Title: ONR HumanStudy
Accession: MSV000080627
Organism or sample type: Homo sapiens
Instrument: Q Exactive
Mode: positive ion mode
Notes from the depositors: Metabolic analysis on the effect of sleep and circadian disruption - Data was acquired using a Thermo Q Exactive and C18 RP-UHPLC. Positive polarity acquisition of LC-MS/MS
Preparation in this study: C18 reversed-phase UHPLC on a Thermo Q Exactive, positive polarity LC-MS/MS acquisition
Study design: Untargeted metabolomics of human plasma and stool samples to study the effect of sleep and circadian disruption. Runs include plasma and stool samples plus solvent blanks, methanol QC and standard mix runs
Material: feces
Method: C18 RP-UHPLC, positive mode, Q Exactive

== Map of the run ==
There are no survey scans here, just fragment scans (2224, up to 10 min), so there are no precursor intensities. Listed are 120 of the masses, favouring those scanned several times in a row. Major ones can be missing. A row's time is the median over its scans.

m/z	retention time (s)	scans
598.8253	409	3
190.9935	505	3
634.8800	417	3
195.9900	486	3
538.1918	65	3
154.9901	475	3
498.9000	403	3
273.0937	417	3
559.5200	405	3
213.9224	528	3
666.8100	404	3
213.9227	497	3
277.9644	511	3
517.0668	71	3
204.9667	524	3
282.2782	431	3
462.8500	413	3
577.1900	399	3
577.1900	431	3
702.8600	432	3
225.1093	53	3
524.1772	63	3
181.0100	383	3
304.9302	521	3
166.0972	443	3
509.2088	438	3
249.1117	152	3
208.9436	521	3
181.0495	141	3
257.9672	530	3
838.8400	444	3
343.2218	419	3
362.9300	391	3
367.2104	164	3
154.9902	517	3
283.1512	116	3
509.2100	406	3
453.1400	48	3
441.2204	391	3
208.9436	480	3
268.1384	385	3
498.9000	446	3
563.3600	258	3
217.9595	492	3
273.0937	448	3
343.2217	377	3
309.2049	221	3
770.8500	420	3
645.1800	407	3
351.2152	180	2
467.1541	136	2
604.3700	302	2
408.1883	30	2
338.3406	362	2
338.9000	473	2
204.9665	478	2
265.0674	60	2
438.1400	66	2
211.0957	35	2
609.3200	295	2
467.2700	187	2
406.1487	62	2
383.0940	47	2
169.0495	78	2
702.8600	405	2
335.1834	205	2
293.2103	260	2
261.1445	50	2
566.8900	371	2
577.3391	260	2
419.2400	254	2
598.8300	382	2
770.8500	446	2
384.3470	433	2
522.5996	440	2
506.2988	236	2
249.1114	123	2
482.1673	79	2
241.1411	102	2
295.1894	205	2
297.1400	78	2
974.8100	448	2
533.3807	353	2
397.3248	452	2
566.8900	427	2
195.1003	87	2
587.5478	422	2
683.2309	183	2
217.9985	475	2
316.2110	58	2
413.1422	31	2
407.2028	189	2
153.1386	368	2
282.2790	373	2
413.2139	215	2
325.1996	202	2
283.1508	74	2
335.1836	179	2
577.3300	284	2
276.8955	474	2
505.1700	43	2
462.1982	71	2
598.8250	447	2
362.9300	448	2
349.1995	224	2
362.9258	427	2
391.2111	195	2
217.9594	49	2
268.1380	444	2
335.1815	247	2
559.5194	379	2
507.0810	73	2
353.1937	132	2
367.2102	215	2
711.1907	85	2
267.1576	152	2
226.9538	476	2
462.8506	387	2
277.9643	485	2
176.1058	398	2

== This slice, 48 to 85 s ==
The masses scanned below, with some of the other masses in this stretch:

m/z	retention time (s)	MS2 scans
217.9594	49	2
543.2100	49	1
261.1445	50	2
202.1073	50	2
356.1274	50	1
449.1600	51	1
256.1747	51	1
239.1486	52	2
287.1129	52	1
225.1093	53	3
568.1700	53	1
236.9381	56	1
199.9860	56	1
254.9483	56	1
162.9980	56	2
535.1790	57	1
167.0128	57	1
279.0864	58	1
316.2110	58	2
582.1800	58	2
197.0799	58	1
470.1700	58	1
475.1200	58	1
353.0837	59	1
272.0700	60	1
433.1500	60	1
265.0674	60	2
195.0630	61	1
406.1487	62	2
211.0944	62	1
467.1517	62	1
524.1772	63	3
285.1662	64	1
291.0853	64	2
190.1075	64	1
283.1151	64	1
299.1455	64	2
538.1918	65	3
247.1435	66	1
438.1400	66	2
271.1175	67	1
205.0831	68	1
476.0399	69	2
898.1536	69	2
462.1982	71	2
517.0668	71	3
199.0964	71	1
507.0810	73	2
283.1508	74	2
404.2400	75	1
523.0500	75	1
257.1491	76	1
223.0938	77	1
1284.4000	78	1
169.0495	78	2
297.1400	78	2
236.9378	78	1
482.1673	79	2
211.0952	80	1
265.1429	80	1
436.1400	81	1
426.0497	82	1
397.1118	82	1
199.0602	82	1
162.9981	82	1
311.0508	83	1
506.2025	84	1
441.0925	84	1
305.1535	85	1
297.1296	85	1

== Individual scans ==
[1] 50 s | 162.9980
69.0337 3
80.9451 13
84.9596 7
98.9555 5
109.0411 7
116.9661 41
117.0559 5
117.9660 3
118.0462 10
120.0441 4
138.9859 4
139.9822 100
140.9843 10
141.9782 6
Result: Reads as inorganic or metal-containing ion. Confidence 0.80.

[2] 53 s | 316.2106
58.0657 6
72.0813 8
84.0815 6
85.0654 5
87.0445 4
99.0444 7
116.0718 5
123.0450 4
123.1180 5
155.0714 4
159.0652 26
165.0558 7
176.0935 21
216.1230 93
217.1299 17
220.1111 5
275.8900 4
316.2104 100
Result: [M+H]+ of C16H29NO5; best candidate, uncertain: COC(=O)CCC(=O)OCCN1C(C)(C)CC(O)CC1(C)C. Confidence 0.61.
Structure candidates for C16H29NO5 [M+H]+, most likely first:
  COC(=O)CCC(=O)OCCN1C(C)(C)CC(O)CC1(C)C, p=0.61
  C=C(CC(=O)OC)OOCCN1C(C)(C)CC(O)CC1(C)C, p=0.06
  COC(=O)CCC(=O)OCCN1C(C)(C)CCC(O)C1(C)C, p=0.03
  other, p=0.30
Assigned peaks:
  m/z 58.0657 C3H8N+
  m/z 72.0813 C4H10N+
  m/z 84.0815 C5H10N+
  m/z 85.0654 C5H9O+
  m/z 87.0445 C4H7O2+
  m/z 99.0444 C5H7O2+
  m/z 116.0718 C5H10NO2+
  m/z 123.0450 C7H7O2+
  m/z 123.1180 C9H15+ (C7H15NO5 lost)
  m/z 159.0652 C7H11O4+ (C9H19NO lost)
  m/z 165.0558 C9H9O3+
  m/z 216.1230 C10H18NO4+ (C6H12O lost)
  m/z 316.2104 C16H30NO5+ (precursor)

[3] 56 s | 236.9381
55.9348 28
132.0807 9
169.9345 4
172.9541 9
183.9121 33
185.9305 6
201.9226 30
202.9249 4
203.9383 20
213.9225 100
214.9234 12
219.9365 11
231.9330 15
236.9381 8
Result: Reads as inorganic or metal-containing ion. Confidence 0.80.

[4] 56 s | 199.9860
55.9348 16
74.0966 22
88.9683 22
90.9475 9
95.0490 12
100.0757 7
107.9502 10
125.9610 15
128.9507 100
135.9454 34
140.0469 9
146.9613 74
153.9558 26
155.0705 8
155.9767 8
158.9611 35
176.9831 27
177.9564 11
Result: Reads as inorganic or metal-containing ion. Confidence 0.80.

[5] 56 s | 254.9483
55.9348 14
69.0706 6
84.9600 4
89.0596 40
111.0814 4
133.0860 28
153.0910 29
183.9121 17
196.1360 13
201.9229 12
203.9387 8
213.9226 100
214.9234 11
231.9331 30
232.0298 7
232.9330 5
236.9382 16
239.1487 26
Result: Reads as inorganic or metal-containing ion. Confidence 0.80.

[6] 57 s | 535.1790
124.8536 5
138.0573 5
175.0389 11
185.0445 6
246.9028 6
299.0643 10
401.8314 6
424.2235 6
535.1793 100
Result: Ion formula C24H32NaO12+; adduct and structure open. This ion alone may not settle the call.

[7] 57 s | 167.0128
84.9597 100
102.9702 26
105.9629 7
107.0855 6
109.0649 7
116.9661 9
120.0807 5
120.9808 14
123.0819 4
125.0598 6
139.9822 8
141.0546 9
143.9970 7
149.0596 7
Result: Reads as inorganic or metal-containing ion. This scan alone may not settle the call. Confidence 0.78.

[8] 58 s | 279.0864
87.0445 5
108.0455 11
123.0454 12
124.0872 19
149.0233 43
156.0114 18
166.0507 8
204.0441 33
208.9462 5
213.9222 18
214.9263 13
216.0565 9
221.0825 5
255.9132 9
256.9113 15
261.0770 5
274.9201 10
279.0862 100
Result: Neutral losses: H2O to 261.0770. Low-mass fragments fit 108.0455 C6H6NO+, 87.0445 C4H7O2+. No formula scored well. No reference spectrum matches.

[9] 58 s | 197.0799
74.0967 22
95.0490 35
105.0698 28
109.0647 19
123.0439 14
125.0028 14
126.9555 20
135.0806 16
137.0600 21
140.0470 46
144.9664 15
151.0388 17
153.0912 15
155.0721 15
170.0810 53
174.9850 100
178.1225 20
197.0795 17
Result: Ion formula C10H13O4+; adduct and structure open.

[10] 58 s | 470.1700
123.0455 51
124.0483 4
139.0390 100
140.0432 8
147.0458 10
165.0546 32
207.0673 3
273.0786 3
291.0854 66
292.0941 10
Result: [M+NH4]+ of C21H24O11; a weak lead is Catechin 7-O-glucopyranoside, OCC1OC(Oc2cc(O)c3c(c2)OC(c2ccc(O)c(O)c2)C(O)C3)C(O)C(O)C1O or something close to it. Confidence 0.53.
Structure candidates for C21H24O11 [M+NH4]+, most likely first:
  Catechin 7-O-glucopyranoside, OCC1OC(Oc2cc(O)c3c(c2)OC(c2ccc(O)c(O)c2)C(O)C3)C(O)C(O)C1O, p=0.38
  Catechin 3-O-glucose, OCC1OC(OC2Cc3c(O)cc(O)cc3OC2c2ccc(O)c(O)c2)C(O)C(O)C1O, p=0.11
  Catechin-5-O-glucoside, OCC1OC(Oc2cc(O)cc3c2CC(O)C(c2ccc(O)c(O)c2)O3)C(O)C(O)C1O, p=0.10
  Catechin 3'-glucoside, OCC1OC(Oc2cc(C3Oc4cc(O)cc(O)c4CC3O)ccc2O)C(O)C(O)C1O, p=0.04
  Catechin 4'-O-glucopyranoside, OCC1OC(Oc2ccc(C3Oc4cc(O)cc(O)c4CC3O)cc2O)C(O)C(O)C1O, p=0.04
  other, p=0.33
Assigned peaks:
  m/z 139.0390 C7H7O3+
  m/z 165.0546 C9H9O3+
  m/z 291.0854 C15H15O6+ (C6H13NO5 lost)

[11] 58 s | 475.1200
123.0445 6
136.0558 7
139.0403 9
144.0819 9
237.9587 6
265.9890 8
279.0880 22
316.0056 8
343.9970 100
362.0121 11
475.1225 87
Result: Ion formula C21H24NaO11+; adduct and structure open. This ion alone may not settle the call. Much of the strong signal is not assigned to this ion.

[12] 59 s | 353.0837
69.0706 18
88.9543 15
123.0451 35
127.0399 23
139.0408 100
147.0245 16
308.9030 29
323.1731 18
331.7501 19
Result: Low-mass fragments fit 123.0451 C7H7O2+, 69.0706 C5H9+. No formula scored well. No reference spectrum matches.

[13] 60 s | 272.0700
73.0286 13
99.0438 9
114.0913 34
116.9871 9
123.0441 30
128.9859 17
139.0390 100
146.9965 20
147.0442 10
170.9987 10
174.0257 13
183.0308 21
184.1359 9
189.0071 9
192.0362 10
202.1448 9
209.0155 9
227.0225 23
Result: Low-mass fragments fit 73.0286 C3H5O2+. Candidate ion formulas, none certain: C10H14N3O4S+, score 0.31. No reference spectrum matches.

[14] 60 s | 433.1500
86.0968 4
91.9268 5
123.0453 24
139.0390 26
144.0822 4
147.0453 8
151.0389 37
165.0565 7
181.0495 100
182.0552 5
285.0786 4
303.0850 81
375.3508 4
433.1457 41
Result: Best ion formula, uncertain: C22H25O9+. Confidence 0.88.
Assigned peaks:
  m/z 139.0390 C7H7O3+
  m/z 151.0389 C8H7O3+
  m/z 181.0495 C9H9O4+
  m/z 303.0850 C16H15O6+ (C6H10O3 lost)
  m/z 433.1457 C22H25O9+ (precursor)

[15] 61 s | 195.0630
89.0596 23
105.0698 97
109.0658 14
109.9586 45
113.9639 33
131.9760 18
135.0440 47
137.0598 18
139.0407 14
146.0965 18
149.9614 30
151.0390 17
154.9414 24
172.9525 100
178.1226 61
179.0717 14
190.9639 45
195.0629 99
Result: Ion formula C8H12NaO4+; adduct and structure open. This ion alone may not settle the call.

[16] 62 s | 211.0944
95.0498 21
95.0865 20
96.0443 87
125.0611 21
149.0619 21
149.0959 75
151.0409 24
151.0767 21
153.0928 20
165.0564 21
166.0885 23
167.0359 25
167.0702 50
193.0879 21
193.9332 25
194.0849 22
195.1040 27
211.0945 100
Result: Low-mass fragments fit 95.0865 C7H11+. No formula scored well. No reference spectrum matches.

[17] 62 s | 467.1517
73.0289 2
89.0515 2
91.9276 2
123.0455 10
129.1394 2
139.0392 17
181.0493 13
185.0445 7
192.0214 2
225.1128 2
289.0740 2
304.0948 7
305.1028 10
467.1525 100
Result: C20H28NaO11+; most likely C20H28O11 as [M+Na]+. No structure assigned. This ion alone may not settle the call. Confidence 0.71.
Assigned peaks:
  m/z 73.0289 C3H5O2+
  m/z 139.0392 C7H7O3+
  m/z 181.0493 C9H9O4+
  m/z 185.0445 C8H9O5+
  m/z 225.1128 C12H17O4+
  m/z 305.1028 C16H17O6+
  m/z 467.1525 C20H28NaO11+ (precursor)

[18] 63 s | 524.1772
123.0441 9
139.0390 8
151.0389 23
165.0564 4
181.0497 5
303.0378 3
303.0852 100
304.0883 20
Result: C24H30NO12+; most likely C24H26O12 as [M+NH4]+. No structure assigned. Confidence 0.90.
Assigned peaks:
  m/z 123.0441 C7H7O2+
  m/z 139.0390 C7H7O3+
  m/z 151.0389 C8H7O3+
  m/z 181.0497 C9H9O4+
  m/z 303.0852 C16H15O6+

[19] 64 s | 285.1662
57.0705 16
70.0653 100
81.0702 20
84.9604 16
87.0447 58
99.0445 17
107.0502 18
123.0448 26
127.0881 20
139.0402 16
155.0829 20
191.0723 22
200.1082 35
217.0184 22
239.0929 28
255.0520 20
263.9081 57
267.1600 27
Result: Low-mass fragments fit 107.0502 C7H7O+, 87.0447 C4H7O2+, 81.0702 C6H9+, 70.0653 C4H8N+, 57.0705 C4H9+. No formula scored well. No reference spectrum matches.

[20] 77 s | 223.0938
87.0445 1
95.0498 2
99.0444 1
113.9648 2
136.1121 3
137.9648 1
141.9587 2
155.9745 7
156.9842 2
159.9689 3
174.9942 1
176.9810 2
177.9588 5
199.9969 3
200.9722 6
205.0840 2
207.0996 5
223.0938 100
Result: Best ion formula, uncertain: C10H16NaO4+. This scan alone may not settle the call.

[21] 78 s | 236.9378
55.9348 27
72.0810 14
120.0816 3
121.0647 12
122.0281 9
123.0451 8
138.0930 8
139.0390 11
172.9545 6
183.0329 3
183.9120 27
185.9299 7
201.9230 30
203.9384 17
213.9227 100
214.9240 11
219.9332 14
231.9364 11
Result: Reads as inorganic or metal-containing ion. Confidence 0.80.

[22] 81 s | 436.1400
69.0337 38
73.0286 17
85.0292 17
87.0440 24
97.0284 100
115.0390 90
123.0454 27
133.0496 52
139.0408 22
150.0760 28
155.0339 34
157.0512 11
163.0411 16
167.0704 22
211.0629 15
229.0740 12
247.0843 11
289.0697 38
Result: Low-mass fragments fit 115.0390 C5H7O3+, 87.0440 C4H7O2+, 85.0292 C4H5O2+, 73.0286 C3H5O2+. Candidate ion formulas, none certain: C24H22NO7+, score 0.42. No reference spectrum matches.

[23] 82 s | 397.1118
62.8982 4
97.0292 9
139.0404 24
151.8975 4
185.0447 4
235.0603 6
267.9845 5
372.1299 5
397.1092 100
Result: Best ion formula, uncertain: C18H21O10+. This ion alone may not settle the call.

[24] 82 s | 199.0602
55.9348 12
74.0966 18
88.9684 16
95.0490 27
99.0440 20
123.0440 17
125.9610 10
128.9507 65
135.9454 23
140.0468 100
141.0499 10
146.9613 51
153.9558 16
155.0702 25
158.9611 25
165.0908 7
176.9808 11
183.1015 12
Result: C9H11O5+; most likely C9H10O5 as [M+H]+. No structure assigned. Much of the strong signal is not assigned to this ion.

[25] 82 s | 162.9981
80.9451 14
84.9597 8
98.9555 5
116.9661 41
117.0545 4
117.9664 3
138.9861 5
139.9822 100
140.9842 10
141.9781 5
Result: Reads as inorganic or metal-containing ion. Confidence 0.80.

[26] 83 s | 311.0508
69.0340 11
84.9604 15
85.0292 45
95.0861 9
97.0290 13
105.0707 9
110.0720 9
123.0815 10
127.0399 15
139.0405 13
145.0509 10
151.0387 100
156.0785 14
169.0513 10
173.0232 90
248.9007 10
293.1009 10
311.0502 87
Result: Low-mass fragments fit 105.0707 C8H9+, 97.0290 C5H5O2+, 95.0861 C7H11+, 85.0292 C4H5O2+. Candidate ion formulas, none certain: C12H11N2O8+, score 0.38; C13H15N2O3S2+, score 0.10. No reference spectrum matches.

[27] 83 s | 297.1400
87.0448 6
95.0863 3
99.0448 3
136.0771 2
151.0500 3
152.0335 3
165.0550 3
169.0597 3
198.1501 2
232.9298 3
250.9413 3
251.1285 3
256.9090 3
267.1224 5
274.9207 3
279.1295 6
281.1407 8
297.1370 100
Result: Neutral losses: H2O to 279.1295. Low-mass fragments fit 95.0863 C7H11+, 87.0448 C4H7O2+. No formula scored well. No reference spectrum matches.

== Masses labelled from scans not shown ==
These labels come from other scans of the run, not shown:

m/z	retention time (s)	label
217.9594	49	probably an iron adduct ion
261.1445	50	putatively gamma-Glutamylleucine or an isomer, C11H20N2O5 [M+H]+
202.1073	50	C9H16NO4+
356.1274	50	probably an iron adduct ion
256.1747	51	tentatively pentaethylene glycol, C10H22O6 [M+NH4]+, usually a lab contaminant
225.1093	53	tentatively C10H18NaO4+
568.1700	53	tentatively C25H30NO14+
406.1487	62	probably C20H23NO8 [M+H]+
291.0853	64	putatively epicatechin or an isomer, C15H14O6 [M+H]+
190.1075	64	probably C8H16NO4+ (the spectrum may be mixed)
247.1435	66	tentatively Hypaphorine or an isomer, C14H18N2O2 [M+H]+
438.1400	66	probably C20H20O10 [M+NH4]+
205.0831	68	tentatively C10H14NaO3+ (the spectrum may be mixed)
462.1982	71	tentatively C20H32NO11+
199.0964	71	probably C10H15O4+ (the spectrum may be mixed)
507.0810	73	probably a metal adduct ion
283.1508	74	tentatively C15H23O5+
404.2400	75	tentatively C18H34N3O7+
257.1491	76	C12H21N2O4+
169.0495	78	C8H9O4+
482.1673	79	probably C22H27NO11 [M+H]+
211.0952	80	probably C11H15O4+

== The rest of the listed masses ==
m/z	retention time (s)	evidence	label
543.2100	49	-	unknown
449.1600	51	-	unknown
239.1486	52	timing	probably [M+H]+ of the molecule that gives 256.1747 (tentatively pentaethylene glycol), usually a lab contaminant
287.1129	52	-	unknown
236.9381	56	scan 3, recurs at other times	probably an inorganic or metal-containing ion (perhaps background, or a peak's tail)
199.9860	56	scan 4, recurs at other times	probably an inorganic or metal-containing ion (perhaps background, or a peak's tail)
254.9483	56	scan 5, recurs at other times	probably an inorganic or metal-containing ion (perhaps background, or a peak's tail)
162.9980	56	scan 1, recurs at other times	probably an inorganic or metal-containing ion (perhaps background, or a peak's tail)
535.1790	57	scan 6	probably C24H32NaO12+
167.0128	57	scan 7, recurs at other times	probably an inorganic or metal-containing ion (perhaps background, or a peak's tail)
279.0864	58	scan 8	unknown
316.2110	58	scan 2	tentatively COC(=O)CCC(=O)OCCN1C(C)(C)CC(O)CC1(C)C, C16H29NO5 [M+H]+, usually a lab contaminant
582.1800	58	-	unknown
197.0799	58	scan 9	probably C10H13O4+
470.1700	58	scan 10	tentatively Catechin 7-O-glucopyranoside or an isomer, C21H24O11 [M+NH4]+
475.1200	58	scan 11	probably C21H24NaO11+ (the spectrum may be mixed)
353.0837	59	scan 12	unknown
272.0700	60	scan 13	unknown
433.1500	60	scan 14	tentatively C22H25O9+
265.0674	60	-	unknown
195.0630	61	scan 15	probably C8H12NaO4+
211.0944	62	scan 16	unknown
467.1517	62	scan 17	probably C20H28O11 [M+Na]+
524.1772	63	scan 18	probably C24H26O12 [M+NH4]+
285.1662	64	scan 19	unknown
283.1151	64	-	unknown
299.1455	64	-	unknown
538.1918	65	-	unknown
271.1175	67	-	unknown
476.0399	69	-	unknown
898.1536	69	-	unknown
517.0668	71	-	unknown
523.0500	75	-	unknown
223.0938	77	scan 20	tentatively C10H16NaO4+
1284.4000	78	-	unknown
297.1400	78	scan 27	unknown
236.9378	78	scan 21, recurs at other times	probably an inorganic or metal-containing ion (perhaps background, or a peak's tail)
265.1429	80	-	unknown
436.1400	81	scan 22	unknown
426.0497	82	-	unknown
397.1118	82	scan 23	tentatively C18H21O10+
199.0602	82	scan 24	probably C9H10O5 [M+H]+ (the spectrum may be mixed)
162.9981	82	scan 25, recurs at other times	probably an inorganic or metal-containing ion (perhaps background, or a peak's tail)
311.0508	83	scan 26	unknown
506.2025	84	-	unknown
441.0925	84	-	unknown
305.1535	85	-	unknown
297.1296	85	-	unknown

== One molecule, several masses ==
- At 51 s, 2 masses probably come from one molecule, tentatively pentaethylene glycol (C10H22O6), usually a lab contaminant: 256.1747 [M+NH4]+ and 239.1486 [M+H]+.